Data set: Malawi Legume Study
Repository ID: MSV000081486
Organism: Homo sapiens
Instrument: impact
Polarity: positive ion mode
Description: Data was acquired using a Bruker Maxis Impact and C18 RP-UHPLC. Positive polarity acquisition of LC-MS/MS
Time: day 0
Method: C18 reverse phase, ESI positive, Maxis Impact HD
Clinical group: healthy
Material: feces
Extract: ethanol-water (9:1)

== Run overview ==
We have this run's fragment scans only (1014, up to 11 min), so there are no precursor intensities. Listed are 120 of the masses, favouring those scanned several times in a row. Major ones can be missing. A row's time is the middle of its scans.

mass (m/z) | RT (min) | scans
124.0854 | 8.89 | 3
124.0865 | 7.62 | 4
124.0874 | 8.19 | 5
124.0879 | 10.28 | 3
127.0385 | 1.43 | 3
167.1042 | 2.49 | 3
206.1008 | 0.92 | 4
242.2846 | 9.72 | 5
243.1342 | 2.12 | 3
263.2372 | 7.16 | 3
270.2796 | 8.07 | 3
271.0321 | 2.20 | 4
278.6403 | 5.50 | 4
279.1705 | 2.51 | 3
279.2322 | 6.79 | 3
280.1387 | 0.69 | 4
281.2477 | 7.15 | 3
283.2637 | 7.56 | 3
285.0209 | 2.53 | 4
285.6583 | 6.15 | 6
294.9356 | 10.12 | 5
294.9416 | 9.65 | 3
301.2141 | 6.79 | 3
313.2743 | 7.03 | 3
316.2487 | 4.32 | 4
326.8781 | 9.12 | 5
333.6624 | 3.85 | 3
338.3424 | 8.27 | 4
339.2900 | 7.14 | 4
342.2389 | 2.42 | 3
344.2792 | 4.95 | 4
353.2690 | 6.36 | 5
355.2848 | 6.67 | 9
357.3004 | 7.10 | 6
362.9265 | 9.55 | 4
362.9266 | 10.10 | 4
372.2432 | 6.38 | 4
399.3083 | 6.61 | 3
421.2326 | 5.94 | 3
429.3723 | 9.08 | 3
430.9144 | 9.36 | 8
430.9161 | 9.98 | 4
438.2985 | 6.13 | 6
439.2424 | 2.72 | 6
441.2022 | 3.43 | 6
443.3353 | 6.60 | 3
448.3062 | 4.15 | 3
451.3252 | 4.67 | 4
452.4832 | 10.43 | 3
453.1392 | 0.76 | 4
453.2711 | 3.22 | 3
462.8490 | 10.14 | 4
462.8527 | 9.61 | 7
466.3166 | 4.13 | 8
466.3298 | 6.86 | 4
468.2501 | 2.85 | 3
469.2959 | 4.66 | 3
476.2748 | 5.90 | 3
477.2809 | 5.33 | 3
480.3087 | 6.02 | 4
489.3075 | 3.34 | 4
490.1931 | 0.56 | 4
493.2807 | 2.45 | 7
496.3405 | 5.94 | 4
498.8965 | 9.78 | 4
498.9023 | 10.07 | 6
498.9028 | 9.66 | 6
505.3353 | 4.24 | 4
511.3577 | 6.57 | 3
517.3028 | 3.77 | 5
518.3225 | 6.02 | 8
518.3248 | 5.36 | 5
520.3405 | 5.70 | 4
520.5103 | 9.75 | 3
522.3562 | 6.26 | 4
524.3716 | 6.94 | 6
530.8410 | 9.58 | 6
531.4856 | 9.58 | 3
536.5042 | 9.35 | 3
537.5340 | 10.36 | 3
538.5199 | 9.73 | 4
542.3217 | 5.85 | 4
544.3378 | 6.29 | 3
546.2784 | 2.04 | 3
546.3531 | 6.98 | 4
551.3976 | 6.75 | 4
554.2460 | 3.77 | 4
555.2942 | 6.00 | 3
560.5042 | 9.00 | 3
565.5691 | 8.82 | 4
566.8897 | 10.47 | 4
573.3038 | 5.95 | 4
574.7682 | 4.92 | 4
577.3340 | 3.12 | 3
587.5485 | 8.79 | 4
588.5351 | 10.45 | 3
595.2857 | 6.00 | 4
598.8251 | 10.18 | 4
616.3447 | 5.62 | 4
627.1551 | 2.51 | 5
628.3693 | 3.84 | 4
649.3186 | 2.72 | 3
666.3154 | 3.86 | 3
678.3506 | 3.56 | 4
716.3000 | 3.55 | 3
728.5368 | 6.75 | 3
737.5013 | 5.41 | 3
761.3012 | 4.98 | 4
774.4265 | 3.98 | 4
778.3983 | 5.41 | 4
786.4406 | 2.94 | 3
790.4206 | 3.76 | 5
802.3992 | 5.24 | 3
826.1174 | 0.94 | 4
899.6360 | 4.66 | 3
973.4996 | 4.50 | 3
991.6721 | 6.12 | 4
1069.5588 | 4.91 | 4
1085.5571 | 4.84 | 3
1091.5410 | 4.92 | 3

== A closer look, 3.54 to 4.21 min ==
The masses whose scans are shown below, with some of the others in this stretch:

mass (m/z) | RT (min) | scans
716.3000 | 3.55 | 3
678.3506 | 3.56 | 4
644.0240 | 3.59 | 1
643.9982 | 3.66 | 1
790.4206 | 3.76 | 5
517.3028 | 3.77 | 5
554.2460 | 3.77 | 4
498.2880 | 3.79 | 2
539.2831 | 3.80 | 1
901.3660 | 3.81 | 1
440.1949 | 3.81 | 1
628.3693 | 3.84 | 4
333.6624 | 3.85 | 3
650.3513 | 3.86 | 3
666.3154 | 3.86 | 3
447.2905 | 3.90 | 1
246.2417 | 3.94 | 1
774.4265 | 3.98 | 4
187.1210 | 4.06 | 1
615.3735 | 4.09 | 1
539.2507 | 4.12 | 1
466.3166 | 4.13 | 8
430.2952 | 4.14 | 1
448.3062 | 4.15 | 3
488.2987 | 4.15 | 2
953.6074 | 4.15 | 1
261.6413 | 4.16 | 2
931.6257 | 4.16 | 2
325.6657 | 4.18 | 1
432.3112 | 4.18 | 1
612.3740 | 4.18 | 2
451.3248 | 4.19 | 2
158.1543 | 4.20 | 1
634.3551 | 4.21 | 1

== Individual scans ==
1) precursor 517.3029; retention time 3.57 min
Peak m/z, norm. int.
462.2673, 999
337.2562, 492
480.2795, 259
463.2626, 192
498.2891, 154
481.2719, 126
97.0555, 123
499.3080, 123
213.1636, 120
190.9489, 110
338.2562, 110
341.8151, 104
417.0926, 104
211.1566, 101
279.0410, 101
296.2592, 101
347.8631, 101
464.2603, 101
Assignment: Unassigned.

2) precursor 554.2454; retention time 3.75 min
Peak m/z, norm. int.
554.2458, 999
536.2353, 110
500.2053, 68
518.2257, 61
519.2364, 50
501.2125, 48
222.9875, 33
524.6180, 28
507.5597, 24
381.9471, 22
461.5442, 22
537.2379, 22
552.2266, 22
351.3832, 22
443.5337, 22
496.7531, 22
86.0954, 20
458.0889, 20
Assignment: Precursor loses H2O to 536.2353, 2 H2O to 518.2257.

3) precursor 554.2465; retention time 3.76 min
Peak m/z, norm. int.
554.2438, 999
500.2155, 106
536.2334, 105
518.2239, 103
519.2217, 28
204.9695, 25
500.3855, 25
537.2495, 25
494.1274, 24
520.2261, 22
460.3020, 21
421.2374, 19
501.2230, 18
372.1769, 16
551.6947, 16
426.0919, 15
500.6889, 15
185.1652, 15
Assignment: Precursor loses 3 H2O to 500.2155.

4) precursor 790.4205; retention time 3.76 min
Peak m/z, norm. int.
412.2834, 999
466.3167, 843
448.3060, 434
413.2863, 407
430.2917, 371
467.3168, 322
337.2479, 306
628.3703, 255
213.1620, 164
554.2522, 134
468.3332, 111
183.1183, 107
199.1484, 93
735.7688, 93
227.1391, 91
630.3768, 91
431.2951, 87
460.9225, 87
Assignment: Precursor loses C12H20O10 to 466.3167.

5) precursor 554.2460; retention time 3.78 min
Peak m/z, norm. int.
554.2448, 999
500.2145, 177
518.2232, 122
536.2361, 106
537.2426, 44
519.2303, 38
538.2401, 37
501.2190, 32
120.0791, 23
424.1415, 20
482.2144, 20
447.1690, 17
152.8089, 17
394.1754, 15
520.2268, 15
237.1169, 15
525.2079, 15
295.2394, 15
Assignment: Precursor loses H2O to 536.2361, 3 H2O to 500.2145.

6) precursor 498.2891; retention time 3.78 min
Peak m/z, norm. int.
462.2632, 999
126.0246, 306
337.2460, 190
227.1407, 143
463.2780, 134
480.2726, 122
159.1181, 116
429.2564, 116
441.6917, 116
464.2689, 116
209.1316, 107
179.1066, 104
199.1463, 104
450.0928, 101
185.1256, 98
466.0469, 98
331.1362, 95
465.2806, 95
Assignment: The ion is C26H44NO6S+.

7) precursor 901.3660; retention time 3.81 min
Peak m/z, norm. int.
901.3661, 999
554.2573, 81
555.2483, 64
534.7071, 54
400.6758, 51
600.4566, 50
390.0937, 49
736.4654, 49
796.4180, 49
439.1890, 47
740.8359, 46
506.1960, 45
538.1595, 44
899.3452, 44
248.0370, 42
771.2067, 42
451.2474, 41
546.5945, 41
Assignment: Tentative composition C48H54N4NaO12+. Another ion of the same compound would help confirm this.

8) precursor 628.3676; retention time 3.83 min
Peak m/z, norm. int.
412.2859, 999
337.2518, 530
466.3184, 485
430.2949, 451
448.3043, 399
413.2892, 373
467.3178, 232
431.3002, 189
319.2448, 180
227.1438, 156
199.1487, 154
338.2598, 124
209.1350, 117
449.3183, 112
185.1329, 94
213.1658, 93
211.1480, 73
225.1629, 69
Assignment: Likely formula C32H53NO11 ([M+H]+, ion C32H54NO11+).
Assigned peaks:
466.3184 C26H44NO6+
448.3043 C26H42NO5+
430.2949 C26H40NO4+
338.2598 C24H34O+•
337.2518 C24H33O+
227.1438 C16H19O+
225.1629 C17H21+
211.1480 C16H19+
199.1487 C15H19+
185.1329 C14H17+
Possible structures for C32H53NO11 [M+H]+ (probability):
CC(CCC(=O)NCC(=O)O)C1CCC2C3C(O)CC4CC(OC5OC(CO)C(O)C(O)C5O)CCC4(C)C3CC(O)C12C (in silico), p=0.08
CC(CCC(=O)NCC(=O)O)C1CCC2C3C(O)CC4CC(O)CCC4(C)C3CC(OC3OC(CO)C(O)C(O)C3O)C12C (in silico), p=0.03
other, p=0.89

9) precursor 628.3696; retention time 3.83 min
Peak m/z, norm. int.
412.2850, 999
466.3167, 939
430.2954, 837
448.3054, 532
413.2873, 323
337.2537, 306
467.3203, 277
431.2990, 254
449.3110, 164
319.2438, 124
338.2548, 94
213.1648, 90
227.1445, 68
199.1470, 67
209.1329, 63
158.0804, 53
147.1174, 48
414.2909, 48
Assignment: Likely formula C32H53NO11 ([M+H]+, ion C32H54NO11+).
Assigned peaks:
466.3167 C26H44NO6+
448.3054 C26H42NO5+
430.2954 C26H40NO4+
337.2537 C24H33O+
213.1648 C16H21+
209.1329 C16H17+
158.0804 C7H12NO3+
147.1174 C11H15+
Possible structures for C32H53NO11 [M+H]+ (probability):
CC(CCC(=O)NCC(=O)O)C1CCC2C3C(O)CC4CC(OC5OC(CO)C(O)C(O)C5O)CCC4(C)C3CC(O)C12C (in silico), p=0.08
CC(CCC(=O)NCC(=O)O)C1CCC2C3C(O)CC4CC(O)CCC4(C)C3CC(OC3OC(CO)C(O)C(O)C3O)C12C (in silico), p=0.03
other, p=0.89

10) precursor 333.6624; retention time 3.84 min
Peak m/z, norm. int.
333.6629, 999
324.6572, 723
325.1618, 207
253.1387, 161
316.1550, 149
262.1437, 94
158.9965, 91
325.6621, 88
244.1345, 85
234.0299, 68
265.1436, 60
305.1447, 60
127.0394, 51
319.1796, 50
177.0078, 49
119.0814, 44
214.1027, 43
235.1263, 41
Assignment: Low-mass fragments fit 127.0394 C6H7O3+, 119.0814 C4H11N2O2+.

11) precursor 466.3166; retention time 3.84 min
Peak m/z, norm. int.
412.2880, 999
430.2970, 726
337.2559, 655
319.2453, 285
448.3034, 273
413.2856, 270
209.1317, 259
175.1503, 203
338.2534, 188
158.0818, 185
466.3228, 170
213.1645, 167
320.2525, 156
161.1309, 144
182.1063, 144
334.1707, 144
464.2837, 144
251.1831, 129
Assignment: The ion is C26H44NO6+.

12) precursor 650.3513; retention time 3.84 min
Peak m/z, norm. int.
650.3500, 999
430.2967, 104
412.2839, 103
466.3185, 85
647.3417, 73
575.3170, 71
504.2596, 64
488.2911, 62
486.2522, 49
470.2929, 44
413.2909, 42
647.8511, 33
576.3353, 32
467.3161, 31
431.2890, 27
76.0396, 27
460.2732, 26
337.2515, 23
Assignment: Comes out with scan 8, and the two masses fit one molecule, C32H53NO11, as [M+H]+ there and [M+Na]+ here. That would make the ion C32H53NNaO11+.
Assigned peaks:
650.3500 C32H53NNaO11+ (precursor)
575.3170 C30H48NaO9+ (C2H5NO2 lost)
467.3161 C30H43O4+
466.3185 C26H44NO6+
430.2967 C26H40NO4+
413.2909 C23H41O6+
76.0396 C2H6NO2+

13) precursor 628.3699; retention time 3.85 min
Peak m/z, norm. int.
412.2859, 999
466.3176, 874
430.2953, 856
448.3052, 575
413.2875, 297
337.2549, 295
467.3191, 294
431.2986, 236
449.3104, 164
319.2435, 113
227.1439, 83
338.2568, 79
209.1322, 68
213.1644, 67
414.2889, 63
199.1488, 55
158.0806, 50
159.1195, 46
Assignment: Likely formula C32H53NO11 ([M+H]+, ion C32H54NO11+).

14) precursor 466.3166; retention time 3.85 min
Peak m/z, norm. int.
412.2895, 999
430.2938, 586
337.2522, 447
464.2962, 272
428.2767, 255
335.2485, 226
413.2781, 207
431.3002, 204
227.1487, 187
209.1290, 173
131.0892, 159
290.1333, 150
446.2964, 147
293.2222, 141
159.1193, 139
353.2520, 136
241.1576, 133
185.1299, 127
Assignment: The ion is C26H44NO6+.

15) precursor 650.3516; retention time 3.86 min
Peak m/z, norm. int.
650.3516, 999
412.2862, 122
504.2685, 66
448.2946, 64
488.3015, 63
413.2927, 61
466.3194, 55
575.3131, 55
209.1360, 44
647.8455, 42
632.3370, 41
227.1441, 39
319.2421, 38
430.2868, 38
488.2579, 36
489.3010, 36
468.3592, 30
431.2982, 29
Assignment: Comes out with scan 8, and together they fit one molecule, C32H53NO11, as [M+H]+ there and [M+Na]+ here. The ion is then C32H53NNaO11+.

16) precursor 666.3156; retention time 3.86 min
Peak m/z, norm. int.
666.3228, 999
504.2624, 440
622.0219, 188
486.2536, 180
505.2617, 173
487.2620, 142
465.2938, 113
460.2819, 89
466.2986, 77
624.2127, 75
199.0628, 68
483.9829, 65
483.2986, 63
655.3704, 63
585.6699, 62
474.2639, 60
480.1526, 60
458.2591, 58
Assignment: Precursor loses C6H10O5 to 504.2624, C6H12O6 to 486.2536.

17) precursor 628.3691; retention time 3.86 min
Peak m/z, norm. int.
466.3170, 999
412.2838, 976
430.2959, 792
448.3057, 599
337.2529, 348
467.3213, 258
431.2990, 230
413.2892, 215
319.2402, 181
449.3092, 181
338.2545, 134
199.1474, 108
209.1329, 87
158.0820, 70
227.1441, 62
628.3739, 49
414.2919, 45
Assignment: Likely formula C32H53NO11 ([M+H]+, ion C32H54NO11+).
Assigned peaks:
628.3739 C32H54NO11+ (precursor)
466.3170 C26H44NO6+
448.3057 C26H42NO5+
430.2959 C26H40NO4+
412.2838 C23H40O6+•
337.2529 C24H33O+
227.1441 C16H19O+
209.1329 C16H17+
199.1474 C15H19+
158.0820 C7H12NO3+
Possible structures for C32H53NO11 [M+H]+ (probability):
CC(CCC(=O)NCC(=O)O)C1CCC2C3C(O)CC4CC(OC5OC(CO)C(O)C(O)C5O)CCC4(C)C3CC(O)C12C (in silico), p=0.08
CC(CCC(=O)NCC(=O)O)C1CCC2C3C(O)CC4CC(O)CCC4(C)C3CC(OC3OC(CO)C(O)C(O)C3O)C12C (in silico), p=0.03
other, p=0.89

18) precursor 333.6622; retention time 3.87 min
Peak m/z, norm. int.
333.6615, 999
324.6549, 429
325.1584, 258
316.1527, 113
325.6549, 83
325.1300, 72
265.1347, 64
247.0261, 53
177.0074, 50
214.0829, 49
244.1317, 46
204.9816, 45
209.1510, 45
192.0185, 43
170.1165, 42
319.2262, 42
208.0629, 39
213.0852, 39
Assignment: Unassigned.

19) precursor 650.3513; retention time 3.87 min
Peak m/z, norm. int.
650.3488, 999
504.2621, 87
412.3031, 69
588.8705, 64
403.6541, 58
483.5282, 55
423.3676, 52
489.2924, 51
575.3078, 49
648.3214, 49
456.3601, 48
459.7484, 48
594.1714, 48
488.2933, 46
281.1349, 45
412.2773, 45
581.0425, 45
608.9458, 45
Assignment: Elutes with scan 8, and the two masses fit one molecule, C32H53NO11, as [M+H]+ there and [M+Na]+ here. The ion is then C32H53NNaO11+.

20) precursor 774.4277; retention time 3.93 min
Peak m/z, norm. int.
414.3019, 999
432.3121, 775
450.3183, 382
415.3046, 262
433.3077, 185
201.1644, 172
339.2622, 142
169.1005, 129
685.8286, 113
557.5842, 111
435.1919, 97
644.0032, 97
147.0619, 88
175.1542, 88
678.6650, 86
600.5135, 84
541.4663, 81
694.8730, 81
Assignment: Tentative composition C38H64NO15+. Another ion of the same compound would help confirm this.
Assigned peaks:
432.3121 C26H42NO4+
414.3019 C26H40NO3+
201.1644 C15H21+
169.1005 C13H13+

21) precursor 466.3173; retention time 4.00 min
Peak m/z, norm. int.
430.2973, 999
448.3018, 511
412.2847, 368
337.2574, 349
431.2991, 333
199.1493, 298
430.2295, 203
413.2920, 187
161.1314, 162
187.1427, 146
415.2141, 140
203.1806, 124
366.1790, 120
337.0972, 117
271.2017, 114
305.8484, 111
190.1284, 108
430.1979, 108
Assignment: Likely formula C26H43NO6 ([M+H]+, ion C26H44NO6+).

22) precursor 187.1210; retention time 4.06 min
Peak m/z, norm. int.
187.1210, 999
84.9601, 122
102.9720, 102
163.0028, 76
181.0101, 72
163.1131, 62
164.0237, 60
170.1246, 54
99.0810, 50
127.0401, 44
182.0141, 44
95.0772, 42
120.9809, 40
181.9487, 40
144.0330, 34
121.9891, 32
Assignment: Tentative composition C10H16N2Na+. Another ion of the same compound would help confirm this.

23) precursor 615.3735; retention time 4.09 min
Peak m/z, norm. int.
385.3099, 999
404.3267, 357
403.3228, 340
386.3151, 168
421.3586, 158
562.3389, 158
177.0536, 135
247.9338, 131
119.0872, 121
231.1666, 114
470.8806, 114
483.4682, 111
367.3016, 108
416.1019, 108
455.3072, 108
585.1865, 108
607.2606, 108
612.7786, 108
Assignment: Likely formula C32H54O11 ([M+H]+, ion C32H55O11+).

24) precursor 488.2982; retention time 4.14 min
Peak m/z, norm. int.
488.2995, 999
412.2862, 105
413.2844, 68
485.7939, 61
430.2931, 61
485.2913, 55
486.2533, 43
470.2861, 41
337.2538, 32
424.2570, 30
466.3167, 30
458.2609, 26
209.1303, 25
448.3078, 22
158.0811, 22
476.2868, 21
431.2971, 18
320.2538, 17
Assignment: Appears at about the same time as scan 21, and the two masses fit one molecule, C26H43NO6, as [M+H]+ there and [M+Na]+ here. [M+Na]+ of C26H43NO6; probably glycocholic acid, CC(CCC(=O)NCC(=O)O)C1CCC2C3C(O)CC4CC(O)CCC4(C)C3CC(O)C12C or a near isomer.

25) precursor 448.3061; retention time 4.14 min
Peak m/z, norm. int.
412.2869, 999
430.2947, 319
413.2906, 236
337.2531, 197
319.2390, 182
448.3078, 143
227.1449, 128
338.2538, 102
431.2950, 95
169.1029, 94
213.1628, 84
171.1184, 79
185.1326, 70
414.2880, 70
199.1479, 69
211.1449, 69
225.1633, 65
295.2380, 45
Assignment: Comes out with scan 24, and together they fit one molecule, C26H43NO6, as [M+Na]+ there and [M+H-H2O]+ here. The ion is then C26H42NO5+.

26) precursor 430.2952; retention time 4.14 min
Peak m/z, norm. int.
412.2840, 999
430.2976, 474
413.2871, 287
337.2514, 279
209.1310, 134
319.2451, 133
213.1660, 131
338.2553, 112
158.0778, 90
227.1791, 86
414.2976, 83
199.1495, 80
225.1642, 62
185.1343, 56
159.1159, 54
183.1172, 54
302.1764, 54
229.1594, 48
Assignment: Appears at about the same time as scan 24, and the two masses fit one molecule, C26H43NO6, as [M+Na]+ there and [M+H-2H2O]+ here. So this ion is probably C26H40NO4+.
Assigned peaks:
430.2976 C26H40NO4+ (precursor)
412.2840 C26H38NO3+ (H2O lost)
337.2514 C24H33O+ (C2H7NO3 lost)
302.1764 C18H24NO3+
229.1594 C16H21O+
227.1791 C17H23+
225.1642 C17H21+
183.1172 C14H15+

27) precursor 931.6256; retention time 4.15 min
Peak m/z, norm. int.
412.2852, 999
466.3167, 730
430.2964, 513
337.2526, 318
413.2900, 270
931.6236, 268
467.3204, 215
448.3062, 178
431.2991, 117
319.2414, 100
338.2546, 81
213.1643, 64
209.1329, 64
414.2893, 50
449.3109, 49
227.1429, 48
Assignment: Comes out with scan 24, and together they fit one molecule, C26H43NO6, as [M+Na]+ there and [2M+H]+ here. That would make the ion C52H87N2O12+.
Assigned peaks:
931.6236 C52H87N2O12+ (precursor)
466.3167 C26H44NO6+
448.3062 C26H42NO5+
430.2964 C26H40NO4+
412.2852 C26H38NO3+
337.2526 C24H33O+
319.2414 C24H31+
227.1429 C16H19O+
213.1643 C16H21+
209.1329 C16H17+

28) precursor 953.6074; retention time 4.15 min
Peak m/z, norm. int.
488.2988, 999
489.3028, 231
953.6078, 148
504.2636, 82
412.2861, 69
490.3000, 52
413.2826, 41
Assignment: Elutes with scan 24, and the two masses fit one molecule, C26H43NO6, as [M+Na]+ there and [2M+Na]+ here. The ion is then C52H86N2NaO12+.
Assigned peaks:
953.6078 C52H86N2NaO12+ (precursor)
488.2988 C26H43NNaO6+
412.2861 C26H38NO3+

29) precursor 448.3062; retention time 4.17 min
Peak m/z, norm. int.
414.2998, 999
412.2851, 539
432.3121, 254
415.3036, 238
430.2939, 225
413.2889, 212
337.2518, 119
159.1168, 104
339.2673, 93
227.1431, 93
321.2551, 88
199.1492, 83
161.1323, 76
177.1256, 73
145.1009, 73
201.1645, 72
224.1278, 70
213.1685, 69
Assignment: Elutes with scan 24, and the two masses fit one molecule, C26H43NO6, as [M+Na]+ there and [M+H-H2O]+ here. So this ion is probably C26H42NO5+.

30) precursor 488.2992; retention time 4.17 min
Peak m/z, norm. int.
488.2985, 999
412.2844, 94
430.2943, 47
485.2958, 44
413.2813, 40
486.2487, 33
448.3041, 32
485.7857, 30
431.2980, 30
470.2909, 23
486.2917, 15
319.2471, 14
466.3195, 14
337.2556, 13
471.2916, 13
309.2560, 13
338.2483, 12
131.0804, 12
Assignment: Appears at about the same time as scan 21, and together they fit one molecule, C26H43NO6, as [M+H]+ there and [M+Na]+ here. [M+Na]+ of C26H43NO6: glycocholic acid, CC(CCC(=O)NCC(=O)O)C1CCC2C3C(O)CC4CC(O)CCC4(C)C3CC(O)C12C, or an isomer much like it.

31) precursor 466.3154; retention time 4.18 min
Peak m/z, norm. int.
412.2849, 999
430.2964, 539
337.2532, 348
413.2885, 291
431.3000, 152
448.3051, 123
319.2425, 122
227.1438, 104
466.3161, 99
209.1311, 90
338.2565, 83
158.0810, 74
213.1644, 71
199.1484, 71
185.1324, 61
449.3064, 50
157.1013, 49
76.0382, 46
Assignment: Appears at about the same time as scan 24, and the two masses fit one molecule, C26H43NO6, as [M+Na]+ there and [M+H]+ here. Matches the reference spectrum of glycocholic acid. Formula C26H43NO6, ion [M+H]+, structure CC(CCC(O)=NCC(=O)O)C1CCC2C3C(O)CC4CC(O)CCC4(C)C3CC(O)C12C.
Assigned peaks:
466.3161 C26H44NO6+ (precursor)
448.3051 C26H42NO5+ (H2O lost)
430.2964 C26H40NO4+ (2 H2O lost)
412.2849 C26H38NO3+ (3 H2O lost)
337.2532 C24H33O+
319.2425 C24H31+
227.1438 C16H19O+
213.1644 C16H21+
199.1484 C15H19+
185.1324 C14H17+
158.0810 C7H12NO3+
157.1013 C12H13+

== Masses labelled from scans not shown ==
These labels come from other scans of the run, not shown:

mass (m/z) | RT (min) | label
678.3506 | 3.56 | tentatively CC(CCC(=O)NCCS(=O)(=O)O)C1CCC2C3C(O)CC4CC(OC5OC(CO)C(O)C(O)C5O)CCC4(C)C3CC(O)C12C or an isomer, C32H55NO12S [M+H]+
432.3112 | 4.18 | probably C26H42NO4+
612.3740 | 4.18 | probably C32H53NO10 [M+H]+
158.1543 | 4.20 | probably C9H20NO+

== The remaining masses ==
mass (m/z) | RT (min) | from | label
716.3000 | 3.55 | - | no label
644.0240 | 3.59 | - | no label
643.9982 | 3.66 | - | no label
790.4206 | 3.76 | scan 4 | no label
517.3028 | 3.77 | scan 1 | no label
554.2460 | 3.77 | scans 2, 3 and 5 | no label
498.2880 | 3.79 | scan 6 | probably C26H44NO6S+
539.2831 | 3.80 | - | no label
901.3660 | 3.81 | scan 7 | tentatively C48H54N4NaO12+
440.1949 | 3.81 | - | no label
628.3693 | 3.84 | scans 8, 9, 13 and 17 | probably C32H53NO11 [M+H]+
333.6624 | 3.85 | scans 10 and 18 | no label
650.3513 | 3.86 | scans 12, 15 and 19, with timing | probably [M+Na]+ of the molecule that gives 628.3693 (C32H53NO11)
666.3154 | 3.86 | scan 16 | no label
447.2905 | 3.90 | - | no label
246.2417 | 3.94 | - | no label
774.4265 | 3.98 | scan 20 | tentatively C38H64NO15+
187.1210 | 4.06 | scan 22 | tentatively C10H16N2Na+
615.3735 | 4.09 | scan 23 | probably C32H54O11 [M+H]+
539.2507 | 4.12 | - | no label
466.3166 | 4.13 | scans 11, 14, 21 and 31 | putatively glycocholic acid, C26H43NO6 [M+H]+
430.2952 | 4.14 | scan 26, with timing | probably [M+H-2H2O]+ of the molecule that gives 466.3166 (putatively glycocholic acid)
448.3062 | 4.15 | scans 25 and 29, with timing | probably [M+H-H2O]+ of the molecule that gives 466.3166 (putatively glycocholic acid)
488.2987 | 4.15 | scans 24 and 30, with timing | probably [M+Na]+ of the molecule that gives 466.3166 (putatively glycocholic acid)
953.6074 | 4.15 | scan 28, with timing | probably [2M+Na]+ of the molecule that gives 466.3166 (putatively glycocholic acid)
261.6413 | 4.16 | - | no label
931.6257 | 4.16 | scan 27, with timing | probably [2M+H]+ of the molecule that gives 466.3166 (putatively glycocholic acid)
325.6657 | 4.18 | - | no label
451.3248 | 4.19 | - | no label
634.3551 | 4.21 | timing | probably [M+Na]+ of the molecule that gives 612.3740 (C32H53NO10)

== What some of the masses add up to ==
- At 3.84 min, 2 masses probably come from one molecule, C32H53NO11: 628.3693 [M+H]+ and 650.3513 [M+Na]+.
- At 4.13 min, 6 masses probably come from one molecule, putatively glycocholic acid (C26H43NO6): 466.3166 [M+H]+, 488.2987 [M+Na]+, 448.3062 [M+H-H2O]+, 430.2952 [M+H-2H2O]+, 931.6257 [2M+H]+ and 953.6074 [2M+Na]+.
- At 4.18 min, 2 masses probably come from one molecule, C32H53NO10: 612.3740 [M+H]+ and 634.3551 [M+Na]+.